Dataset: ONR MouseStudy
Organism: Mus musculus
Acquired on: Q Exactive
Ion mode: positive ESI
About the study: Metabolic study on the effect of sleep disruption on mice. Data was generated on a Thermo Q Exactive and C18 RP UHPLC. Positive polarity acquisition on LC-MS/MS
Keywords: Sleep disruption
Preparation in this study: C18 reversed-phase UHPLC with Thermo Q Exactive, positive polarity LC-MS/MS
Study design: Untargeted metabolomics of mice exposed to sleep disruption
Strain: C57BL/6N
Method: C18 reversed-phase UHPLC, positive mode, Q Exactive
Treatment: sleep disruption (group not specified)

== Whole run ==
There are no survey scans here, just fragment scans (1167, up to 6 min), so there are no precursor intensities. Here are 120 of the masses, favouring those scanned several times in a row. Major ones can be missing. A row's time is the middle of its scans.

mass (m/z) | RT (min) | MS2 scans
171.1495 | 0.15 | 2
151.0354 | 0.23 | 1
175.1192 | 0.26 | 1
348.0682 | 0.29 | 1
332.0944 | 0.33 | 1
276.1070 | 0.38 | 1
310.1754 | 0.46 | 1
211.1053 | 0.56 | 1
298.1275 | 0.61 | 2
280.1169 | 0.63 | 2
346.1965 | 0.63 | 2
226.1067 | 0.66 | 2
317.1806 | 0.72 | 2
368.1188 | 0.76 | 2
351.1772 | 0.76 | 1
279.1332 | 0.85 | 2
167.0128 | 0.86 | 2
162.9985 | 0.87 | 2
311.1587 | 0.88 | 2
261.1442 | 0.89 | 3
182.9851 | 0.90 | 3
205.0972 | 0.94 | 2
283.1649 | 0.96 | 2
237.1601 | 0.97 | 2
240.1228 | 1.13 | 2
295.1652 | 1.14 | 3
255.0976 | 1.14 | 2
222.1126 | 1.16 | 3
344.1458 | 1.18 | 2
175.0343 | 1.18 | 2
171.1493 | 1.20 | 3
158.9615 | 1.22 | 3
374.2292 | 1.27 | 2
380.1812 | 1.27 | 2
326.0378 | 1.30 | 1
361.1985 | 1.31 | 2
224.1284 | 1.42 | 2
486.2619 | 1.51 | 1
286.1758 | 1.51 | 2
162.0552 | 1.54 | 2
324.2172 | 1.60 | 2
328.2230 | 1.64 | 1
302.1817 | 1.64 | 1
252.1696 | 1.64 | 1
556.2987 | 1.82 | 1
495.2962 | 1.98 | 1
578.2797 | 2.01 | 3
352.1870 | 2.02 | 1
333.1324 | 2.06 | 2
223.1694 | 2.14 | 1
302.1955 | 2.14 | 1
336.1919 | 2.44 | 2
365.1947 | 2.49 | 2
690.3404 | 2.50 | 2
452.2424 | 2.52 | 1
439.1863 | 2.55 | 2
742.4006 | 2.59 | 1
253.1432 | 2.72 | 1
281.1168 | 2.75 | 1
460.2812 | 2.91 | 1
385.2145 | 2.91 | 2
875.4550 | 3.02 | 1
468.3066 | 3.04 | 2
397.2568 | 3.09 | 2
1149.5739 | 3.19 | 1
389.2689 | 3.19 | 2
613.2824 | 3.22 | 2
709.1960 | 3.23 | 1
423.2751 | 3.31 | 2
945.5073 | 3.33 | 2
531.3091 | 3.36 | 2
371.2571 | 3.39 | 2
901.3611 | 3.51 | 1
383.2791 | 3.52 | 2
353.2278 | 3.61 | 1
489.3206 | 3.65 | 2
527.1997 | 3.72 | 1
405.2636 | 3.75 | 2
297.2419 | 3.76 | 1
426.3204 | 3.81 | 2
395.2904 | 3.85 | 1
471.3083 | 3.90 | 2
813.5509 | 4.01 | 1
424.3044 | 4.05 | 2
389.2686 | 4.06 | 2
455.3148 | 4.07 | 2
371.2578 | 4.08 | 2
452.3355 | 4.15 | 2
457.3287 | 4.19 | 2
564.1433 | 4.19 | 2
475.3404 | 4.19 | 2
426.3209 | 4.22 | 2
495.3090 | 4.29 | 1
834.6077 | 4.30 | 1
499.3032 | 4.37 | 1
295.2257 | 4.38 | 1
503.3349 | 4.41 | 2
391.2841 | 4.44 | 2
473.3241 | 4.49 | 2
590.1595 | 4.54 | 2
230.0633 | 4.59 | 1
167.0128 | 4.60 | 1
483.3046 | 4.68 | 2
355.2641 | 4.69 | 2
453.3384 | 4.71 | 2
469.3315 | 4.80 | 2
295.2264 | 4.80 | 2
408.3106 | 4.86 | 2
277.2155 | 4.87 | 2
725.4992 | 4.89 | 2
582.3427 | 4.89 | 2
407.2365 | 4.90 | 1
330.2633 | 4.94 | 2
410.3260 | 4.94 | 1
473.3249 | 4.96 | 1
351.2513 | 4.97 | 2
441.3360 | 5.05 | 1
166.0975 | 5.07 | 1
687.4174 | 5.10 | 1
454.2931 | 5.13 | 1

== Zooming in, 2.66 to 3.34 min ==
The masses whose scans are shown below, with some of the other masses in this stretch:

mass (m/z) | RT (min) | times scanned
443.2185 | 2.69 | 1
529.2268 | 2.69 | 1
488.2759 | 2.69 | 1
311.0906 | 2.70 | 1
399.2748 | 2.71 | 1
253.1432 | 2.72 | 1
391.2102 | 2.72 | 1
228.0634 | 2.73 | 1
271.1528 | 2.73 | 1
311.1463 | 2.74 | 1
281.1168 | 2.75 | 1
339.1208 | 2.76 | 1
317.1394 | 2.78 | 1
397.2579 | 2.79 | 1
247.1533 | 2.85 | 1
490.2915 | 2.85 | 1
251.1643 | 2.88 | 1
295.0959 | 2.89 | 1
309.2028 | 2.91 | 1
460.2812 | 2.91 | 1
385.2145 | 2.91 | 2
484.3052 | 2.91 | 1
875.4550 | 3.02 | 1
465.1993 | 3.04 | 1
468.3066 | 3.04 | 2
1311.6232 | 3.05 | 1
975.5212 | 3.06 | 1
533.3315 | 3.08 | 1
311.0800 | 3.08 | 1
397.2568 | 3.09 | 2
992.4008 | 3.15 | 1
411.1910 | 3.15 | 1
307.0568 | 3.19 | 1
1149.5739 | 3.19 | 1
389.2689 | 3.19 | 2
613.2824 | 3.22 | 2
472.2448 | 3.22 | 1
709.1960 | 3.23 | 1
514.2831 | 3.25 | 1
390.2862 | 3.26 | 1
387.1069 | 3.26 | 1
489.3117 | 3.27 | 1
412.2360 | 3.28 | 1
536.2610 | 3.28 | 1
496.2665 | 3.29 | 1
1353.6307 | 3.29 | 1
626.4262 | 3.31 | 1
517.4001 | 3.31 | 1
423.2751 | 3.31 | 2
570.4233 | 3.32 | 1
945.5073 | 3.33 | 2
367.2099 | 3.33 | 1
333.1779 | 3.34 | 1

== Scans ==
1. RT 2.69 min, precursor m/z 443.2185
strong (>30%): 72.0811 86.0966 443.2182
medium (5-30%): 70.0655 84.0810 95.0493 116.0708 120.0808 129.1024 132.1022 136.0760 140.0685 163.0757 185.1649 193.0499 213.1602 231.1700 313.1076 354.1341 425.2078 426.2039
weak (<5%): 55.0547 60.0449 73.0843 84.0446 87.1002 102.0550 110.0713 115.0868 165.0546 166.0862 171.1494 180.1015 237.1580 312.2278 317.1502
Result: Precursor loses H2O to 425.2078. Best ion formula, uncertain: C24H31N2O6+. Estimated probability 0.66.

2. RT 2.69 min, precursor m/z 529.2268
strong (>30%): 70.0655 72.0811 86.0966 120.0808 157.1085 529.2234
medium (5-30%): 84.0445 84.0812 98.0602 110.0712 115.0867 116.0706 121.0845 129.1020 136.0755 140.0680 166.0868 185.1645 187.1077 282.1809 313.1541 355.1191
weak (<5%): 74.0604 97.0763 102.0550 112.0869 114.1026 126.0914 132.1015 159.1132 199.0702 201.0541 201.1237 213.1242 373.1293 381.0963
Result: Best ion formula, uncertain: C21H33N6O10+. This spectrum alone may not be enough to confirm it. Estimated probability 0.61.
Possible structures for C21H32N6O10 [M+H]+ (probability):
- CC(=O)NC(C)C(=O)NC(CC(=O)O)C(=O)N1CCCC1C(=O)NCC(=O)NC(CCC(N)=O)C(=O)O (in silico), p=12%
- none of these, p=88%

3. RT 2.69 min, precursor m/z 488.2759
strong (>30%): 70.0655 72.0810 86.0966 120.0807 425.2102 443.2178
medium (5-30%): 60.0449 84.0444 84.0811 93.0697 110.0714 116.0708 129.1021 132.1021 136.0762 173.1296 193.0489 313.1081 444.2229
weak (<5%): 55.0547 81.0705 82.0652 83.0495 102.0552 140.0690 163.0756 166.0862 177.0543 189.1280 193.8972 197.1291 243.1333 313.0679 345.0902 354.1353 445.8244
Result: Precursor loses C2H7N to 443.2178. Fragments with one fitting formula: 120.0807 C8H10N+, 86.0966 C5H12N+, 84.0811 C5H10N+, 72.0810 C4H10N+, 70.0655 C4H8N+. Possible markers: 120.0807 (phenylalanine immonium), 86.0966 (leucine or isoleucine immonium), 84.0811 (lysine or pipecolate immonium).

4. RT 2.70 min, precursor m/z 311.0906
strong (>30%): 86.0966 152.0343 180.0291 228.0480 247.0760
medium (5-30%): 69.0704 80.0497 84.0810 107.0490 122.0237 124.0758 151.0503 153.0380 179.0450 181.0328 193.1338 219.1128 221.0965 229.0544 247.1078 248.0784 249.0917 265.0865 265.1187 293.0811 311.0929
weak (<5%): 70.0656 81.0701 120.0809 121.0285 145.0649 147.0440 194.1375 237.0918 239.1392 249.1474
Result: Likely calcium adduct ion: CaC12H19N2O5+. Estimated probability 0.54.

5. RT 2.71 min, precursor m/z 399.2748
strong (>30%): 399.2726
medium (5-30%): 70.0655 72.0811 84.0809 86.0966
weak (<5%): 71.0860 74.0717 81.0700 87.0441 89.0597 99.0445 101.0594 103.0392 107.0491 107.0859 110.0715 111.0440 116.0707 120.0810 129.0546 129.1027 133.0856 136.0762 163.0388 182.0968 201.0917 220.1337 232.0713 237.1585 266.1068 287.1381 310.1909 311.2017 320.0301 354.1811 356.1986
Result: Fragments with one fitting formula: 120.0810 C8H10N+, 86.0966 C5H12N+, 84.0809 C5H10N+, 72.0811 C4H10N+, 70.0655 C4H8N+. Possible markers: 120.0810 (phenylalanine immonium), 86.0966 (leucine or isoleucine immonium), 84.0809 (lysine or pipecolate immonium).

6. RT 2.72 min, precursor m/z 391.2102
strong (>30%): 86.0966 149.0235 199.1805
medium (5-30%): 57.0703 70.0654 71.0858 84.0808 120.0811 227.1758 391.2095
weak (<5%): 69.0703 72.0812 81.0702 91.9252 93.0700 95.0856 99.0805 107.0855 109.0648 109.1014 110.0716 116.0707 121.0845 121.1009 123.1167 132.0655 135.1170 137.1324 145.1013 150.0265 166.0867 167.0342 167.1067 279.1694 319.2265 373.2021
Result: Fragments with one fitting formula: 120.0811 C8H10N+, 86.0966 C5H12N+, 84.0808 C5H10N+, 71.0858 C5H11+, 70.0654 C4H8N+. Possible markers: 86.0966 (leucine or isoleucine immonium).

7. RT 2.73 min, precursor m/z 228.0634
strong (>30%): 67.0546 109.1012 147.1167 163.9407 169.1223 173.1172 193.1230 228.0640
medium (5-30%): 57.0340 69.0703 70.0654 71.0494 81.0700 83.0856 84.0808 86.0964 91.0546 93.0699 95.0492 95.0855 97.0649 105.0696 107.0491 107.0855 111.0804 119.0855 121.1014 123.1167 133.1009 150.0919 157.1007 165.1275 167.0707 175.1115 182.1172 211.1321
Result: Composition C11H11NNaO3+; not identified further. This ion alone may not settle the call.

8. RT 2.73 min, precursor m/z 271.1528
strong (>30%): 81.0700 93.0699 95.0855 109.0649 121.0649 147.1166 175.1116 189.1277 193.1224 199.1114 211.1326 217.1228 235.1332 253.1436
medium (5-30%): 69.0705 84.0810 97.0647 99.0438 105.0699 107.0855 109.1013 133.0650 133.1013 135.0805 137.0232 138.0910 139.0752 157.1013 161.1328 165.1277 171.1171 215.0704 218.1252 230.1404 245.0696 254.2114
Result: Precursor loses H2O to 253.1436, C2H4O2 to 211.1326, C6H10O5 to 109.1013. Fragments with one fitting formula: 147.1166 C11H15+, 121.0649 C8H9O+, 95.0855 C7H11+, 93.0699 C7H9+, 81.0700 C6H9+.

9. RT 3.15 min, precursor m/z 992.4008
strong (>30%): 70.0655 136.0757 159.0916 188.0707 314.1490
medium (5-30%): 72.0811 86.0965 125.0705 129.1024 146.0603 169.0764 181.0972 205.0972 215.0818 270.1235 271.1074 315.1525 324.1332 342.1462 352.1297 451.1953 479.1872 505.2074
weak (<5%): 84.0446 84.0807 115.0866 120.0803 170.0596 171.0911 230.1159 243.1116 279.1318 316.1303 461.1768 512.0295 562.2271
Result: Fragments with one fitting formula: 159.0916 C10H11N2+, 136.0757 C8H10NO+, 86.0965 C5H12N+, 72.0811 C4H10N+, 70.0655 C4H8N+. Possible markers: 159.0916 (tryptophan immonium), 136.0757 (tyrosine immonium), 86.0965 (leucine or isoleucine immonium).

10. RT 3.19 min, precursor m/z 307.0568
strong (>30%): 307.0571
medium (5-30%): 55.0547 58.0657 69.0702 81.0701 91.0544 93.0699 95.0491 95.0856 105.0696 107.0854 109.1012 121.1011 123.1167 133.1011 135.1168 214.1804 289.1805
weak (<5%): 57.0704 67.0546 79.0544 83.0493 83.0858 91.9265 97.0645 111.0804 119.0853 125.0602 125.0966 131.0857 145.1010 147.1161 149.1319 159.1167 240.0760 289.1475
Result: Fragments with one fitting formula: 107.0854 C8H11+, 95.0856 C7H11+, 91.0544 C7H7+, 81.0701 C6H9+, 58.0657 C3H8N+. Possible markers: 91.0544 (benzyl or tropylium). Formula candidates: C14H15N2O2S2+ 0.41.

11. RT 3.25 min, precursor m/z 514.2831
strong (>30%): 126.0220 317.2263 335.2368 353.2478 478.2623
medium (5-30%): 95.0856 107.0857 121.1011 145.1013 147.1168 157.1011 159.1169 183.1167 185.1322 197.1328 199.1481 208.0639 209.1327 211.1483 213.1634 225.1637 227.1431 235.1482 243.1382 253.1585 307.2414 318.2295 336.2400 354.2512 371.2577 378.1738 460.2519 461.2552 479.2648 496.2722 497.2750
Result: Precursor loses H2O to 496.2722, 2 H2O to 478.2623, 3 H2O to 460.2519. Tentatively 7-oxo-taurodeoxycholate, CC(CCC(=O)NCCS(=O)(=O)O)C1CCC2C3C(=O)CC4CC(O)CCC4(C)C3CC(O)C12C (C26H43NO7S, [M+H]+). Estimated probability 0.53. Class: Steroids and steroid derivatives.
Possible structures for C26H43NO7S [M+H]+ (probability):
- 7-oxo-taurodeoxycholate, CC(CCC(=O)NCCS(=O)(=O)O)C1CCC2C3C(=O)CC4CC(O)CCC4(C)C3CC(O)C12C, p=53%
- none of these, p=47%

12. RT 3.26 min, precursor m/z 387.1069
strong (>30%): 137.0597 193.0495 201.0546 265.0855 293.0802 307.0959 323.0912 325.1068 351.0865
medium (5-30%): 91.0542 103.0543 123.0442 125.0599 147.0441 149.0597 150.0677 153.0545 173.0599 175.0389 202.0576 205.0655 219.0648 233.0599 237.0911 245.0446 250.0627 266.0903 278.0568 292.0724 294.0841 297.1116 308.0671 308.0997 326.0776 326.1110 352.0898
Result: Precursor loses 2 H2O to 351.0865, CH2O2 + H2O to 323.0912. Tentatively DCA-CC, COc1cc(C2Oc3c(OC)cc(C=CC(=O)O)cc3C2C(=O)O)ccc1O or a related isomer (C20H18O8, [M+H]+). Estimated probability 0.69.
Possible structures for C20H18O8 [M+H]+ (probability):
- DCA-CC, COc1cc(C2Oc3c(OC)cc(C=CC(=O)O)cc3C2C(=O)O)ccc1O, p=15%
- COc1cc(C=C(C(=O)O)C(=Cc2ccc(O)c(OC)c2)C(=O)O)ccc1O, p=12%
- none of these, p=73%

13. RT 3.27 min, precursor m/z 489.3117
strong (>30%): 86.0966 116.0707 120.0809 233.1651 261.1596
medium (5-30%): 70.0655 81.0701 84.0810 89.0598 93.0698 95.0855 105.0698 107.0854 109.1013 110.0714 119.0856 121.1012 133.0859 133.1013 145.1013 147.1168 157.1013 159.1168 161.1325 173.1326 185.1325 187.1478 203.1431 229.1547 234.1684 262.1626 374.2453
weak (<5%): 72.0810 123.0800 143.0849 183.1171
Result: Fragments with one fitting formula: 121.1012 C9H13+, 120.0809 C8H10N+, 116.0707 C5H10NO2+, 89.0598 C4H9O2+, 86.0966 C5H12N+. Possible markers: 120.0809 (phenylalanine immonium), 89.0598 (polyethylene glycol unit), 86.0966 (leucine or isoleucine immonium). Formula candidates: C31H41N2O3+ 0.14.

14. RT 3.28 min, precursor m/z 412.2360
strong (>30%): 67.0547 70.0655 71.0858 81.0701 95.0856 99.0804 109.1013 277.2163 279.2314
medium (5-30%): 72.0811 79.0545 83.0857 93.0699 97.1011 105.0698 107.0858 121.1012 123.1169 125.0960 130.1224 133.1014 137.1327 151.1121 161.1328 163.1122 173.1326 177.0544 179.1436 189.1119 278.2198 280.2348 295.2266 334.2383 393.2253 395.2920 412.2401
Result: Composition C18H38NO7S+; not identified further. Estimated probability 0.90.

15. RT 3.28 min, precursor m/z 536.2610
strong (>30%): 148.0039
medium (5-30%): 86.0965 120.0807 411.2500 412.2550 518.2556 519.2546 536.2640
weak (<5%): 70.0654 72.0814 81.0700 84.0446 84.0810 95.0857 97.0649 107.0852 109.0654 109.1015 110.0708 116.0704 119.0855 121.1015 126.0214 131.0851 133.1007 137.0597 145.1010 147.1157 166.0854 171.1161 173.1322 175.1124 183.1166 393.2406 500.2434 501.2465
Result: Assigned product ions: 518.2556 C26H41NNaO6S+, 411.2500 C24H36NaO4+, 120.0807 C8H10N+, 86.0965 C5H12N+, 84.0810 C5H10N+. Tentatively CC(CCC(=O)NCCS(=O)(=O)O)C1CCC2C3C(O)CC4CC(O)CCC4(C)C3CC(=O)C12C or a related isomer (C26H43NO7S, [M+Na]+). Estimated probability 0.62.

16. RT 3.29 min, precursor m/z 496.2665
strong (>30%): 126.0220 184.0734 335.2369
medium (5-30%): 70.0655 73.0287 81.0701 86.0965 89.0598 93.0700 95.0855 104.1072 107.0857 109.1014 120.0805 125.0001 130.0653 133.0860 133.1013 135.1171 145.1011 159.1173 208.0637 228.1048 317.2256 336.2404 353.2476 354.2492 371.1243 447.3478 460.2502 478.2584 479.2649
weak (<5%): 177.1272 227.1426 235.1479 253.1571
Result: Fragments with one fitting formula: 133.0860 C6H13O3+, 104.1072 C5H14NO+, 89.0598 C4H9O2+, 86.0965 C5H12N+, 70.0655 C4H8N+. Possible markers: 89.0598 (polyethylene glycol unit). Formula candidates: C21H42N3O8S+ 0.10.

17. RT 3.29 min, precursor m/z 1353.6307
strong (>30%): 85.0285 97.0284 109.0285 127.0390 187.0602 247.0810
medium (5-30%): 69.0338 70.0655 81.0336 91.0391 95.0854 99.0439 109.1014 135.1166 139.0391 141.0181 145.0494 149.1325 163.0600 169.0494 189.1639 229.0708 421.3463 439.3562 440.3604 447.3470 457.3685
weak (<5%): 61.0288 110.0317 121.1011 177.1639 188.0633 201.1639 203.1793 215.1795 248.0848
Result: Best ion formula, uncertain: C63H101O31+. Estimated probability 0.78.

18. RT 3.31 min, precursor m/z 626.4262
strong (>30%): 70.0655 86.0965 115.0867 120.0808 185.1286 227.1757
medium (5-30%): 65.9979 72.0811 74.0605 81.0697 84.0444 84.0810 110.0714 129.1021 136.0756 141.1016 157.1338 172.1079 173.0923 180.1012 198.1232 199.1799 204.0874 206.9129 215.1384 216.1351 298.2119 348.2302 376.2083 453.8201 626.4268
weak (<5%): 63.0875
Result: Best ion formula, uncertain: C30H56N7O7+. This scan alone may not settle the call. Estimated probability 0.62.

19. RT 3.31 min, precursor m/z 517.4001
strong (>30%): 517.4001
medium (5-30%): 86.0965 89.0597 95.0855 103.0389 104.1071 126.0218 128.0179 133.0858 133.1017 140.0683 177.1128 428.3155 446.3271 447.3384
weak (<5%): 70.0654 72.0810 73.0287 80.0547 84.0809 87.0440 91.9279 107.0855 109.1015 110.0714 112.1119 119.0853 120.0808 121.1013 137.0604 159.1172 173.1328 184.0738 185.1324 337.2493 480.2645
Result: Fragments with one fitting formula: 133.1017 C10H13+, 104.1071 C5H14NO+, 103.0389 C4H7O3+, 89.0597 C4H9O2+, 86.0965 C5H12N+. Possible markers: 104.1071 (choline), 89.0597 (polyethylene glycol unit).

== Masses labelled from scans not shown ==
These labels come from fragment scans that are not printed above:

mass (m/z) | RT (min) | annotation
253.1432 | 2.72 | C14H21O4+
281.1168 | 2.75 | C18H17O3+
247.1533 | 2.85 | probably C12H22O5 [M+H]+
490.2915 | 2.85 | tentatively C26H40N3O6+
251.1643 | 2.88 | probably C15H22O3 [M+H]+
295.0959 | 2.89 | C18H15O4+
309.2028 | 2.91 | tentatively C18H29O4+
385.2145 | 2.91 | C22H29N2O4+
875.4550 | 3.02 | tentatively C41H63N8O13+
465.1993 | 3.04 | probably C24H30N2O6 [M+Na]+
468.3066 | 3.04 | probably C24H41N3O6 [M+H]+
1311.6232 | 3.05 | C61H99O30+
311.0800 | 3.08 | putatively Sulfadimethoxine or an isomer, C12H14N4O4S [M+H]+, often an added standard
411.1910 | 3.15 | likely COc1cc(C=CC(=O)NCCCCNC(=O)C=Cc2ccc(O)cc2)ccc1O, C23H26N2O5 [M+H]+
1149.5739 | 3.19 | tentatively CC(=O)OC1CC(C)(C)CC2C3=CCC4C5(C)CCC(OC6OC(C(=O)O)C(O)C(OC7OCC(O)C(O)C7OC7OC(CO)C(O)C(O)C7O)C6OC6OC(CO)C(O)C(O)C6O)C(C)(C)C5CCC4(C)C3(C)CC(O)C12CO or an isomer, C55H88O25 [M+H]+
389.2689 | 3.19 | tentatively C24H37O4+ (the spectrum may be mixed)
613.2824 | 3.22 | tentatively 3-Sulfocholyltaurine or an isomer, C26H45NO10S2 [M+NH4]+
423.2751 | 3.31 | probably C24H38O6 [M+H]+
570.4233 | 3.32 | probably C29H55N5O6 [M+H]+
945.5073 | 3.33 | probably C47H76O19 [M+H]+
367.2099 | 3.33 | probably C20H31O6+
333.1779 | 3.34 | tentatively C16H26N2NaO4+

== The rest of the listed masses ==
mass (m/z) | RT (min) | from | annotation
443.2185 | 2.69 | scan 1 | tentatively C24H31N2O6+
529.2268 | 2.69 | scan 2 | tentatively C21H33N6O10+
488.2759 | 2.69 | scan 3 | unknown
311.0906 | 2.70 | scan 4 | probably a calcium adduct ion
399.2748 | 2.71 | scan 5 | unknown
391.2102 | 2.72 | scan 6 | unknown
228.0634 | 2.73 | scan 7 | probably C11H11NNaO3+
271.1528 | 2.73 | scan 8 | unknown
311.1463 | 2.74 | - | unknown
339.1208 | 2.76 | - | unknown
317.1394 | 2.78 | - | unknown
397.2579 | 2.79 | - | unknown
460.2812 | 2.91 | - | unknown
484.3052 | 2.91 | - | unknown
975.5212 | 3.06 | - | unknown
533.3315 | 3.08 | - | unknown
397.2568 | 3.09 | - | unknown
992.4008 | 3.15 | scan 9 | unknown
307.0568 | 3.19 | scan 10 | unknown
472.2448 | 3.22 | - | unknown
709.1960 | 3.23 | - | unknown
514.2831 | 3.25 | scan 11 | tentatively 7-oxo-taurodeoxycholate, C26H43NO7S [M+H]+
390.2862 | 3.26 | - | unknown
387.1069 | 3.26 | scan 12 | tentatively DCA-CC or an isomer, C20H18O8 [M+H]+
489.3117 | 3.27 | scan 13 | unknown
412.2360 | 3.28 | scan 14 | C18H38NO7S+
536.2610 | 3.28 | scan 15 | tentatively CC(CCC(=O)NCCS(=O)(=O)O)C1CCC2C3C(O)CC4CC(O)CCC4(C)C3CC(=O)C12C or an isomer, C26H43NO7S [M+Na]+
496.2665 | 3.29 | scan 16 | unknown
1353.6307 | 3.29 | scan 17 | tentatively C63H101O31+
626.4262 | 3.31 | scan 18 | tentatively C30H56N7O7+
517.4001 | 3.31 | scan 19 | unknown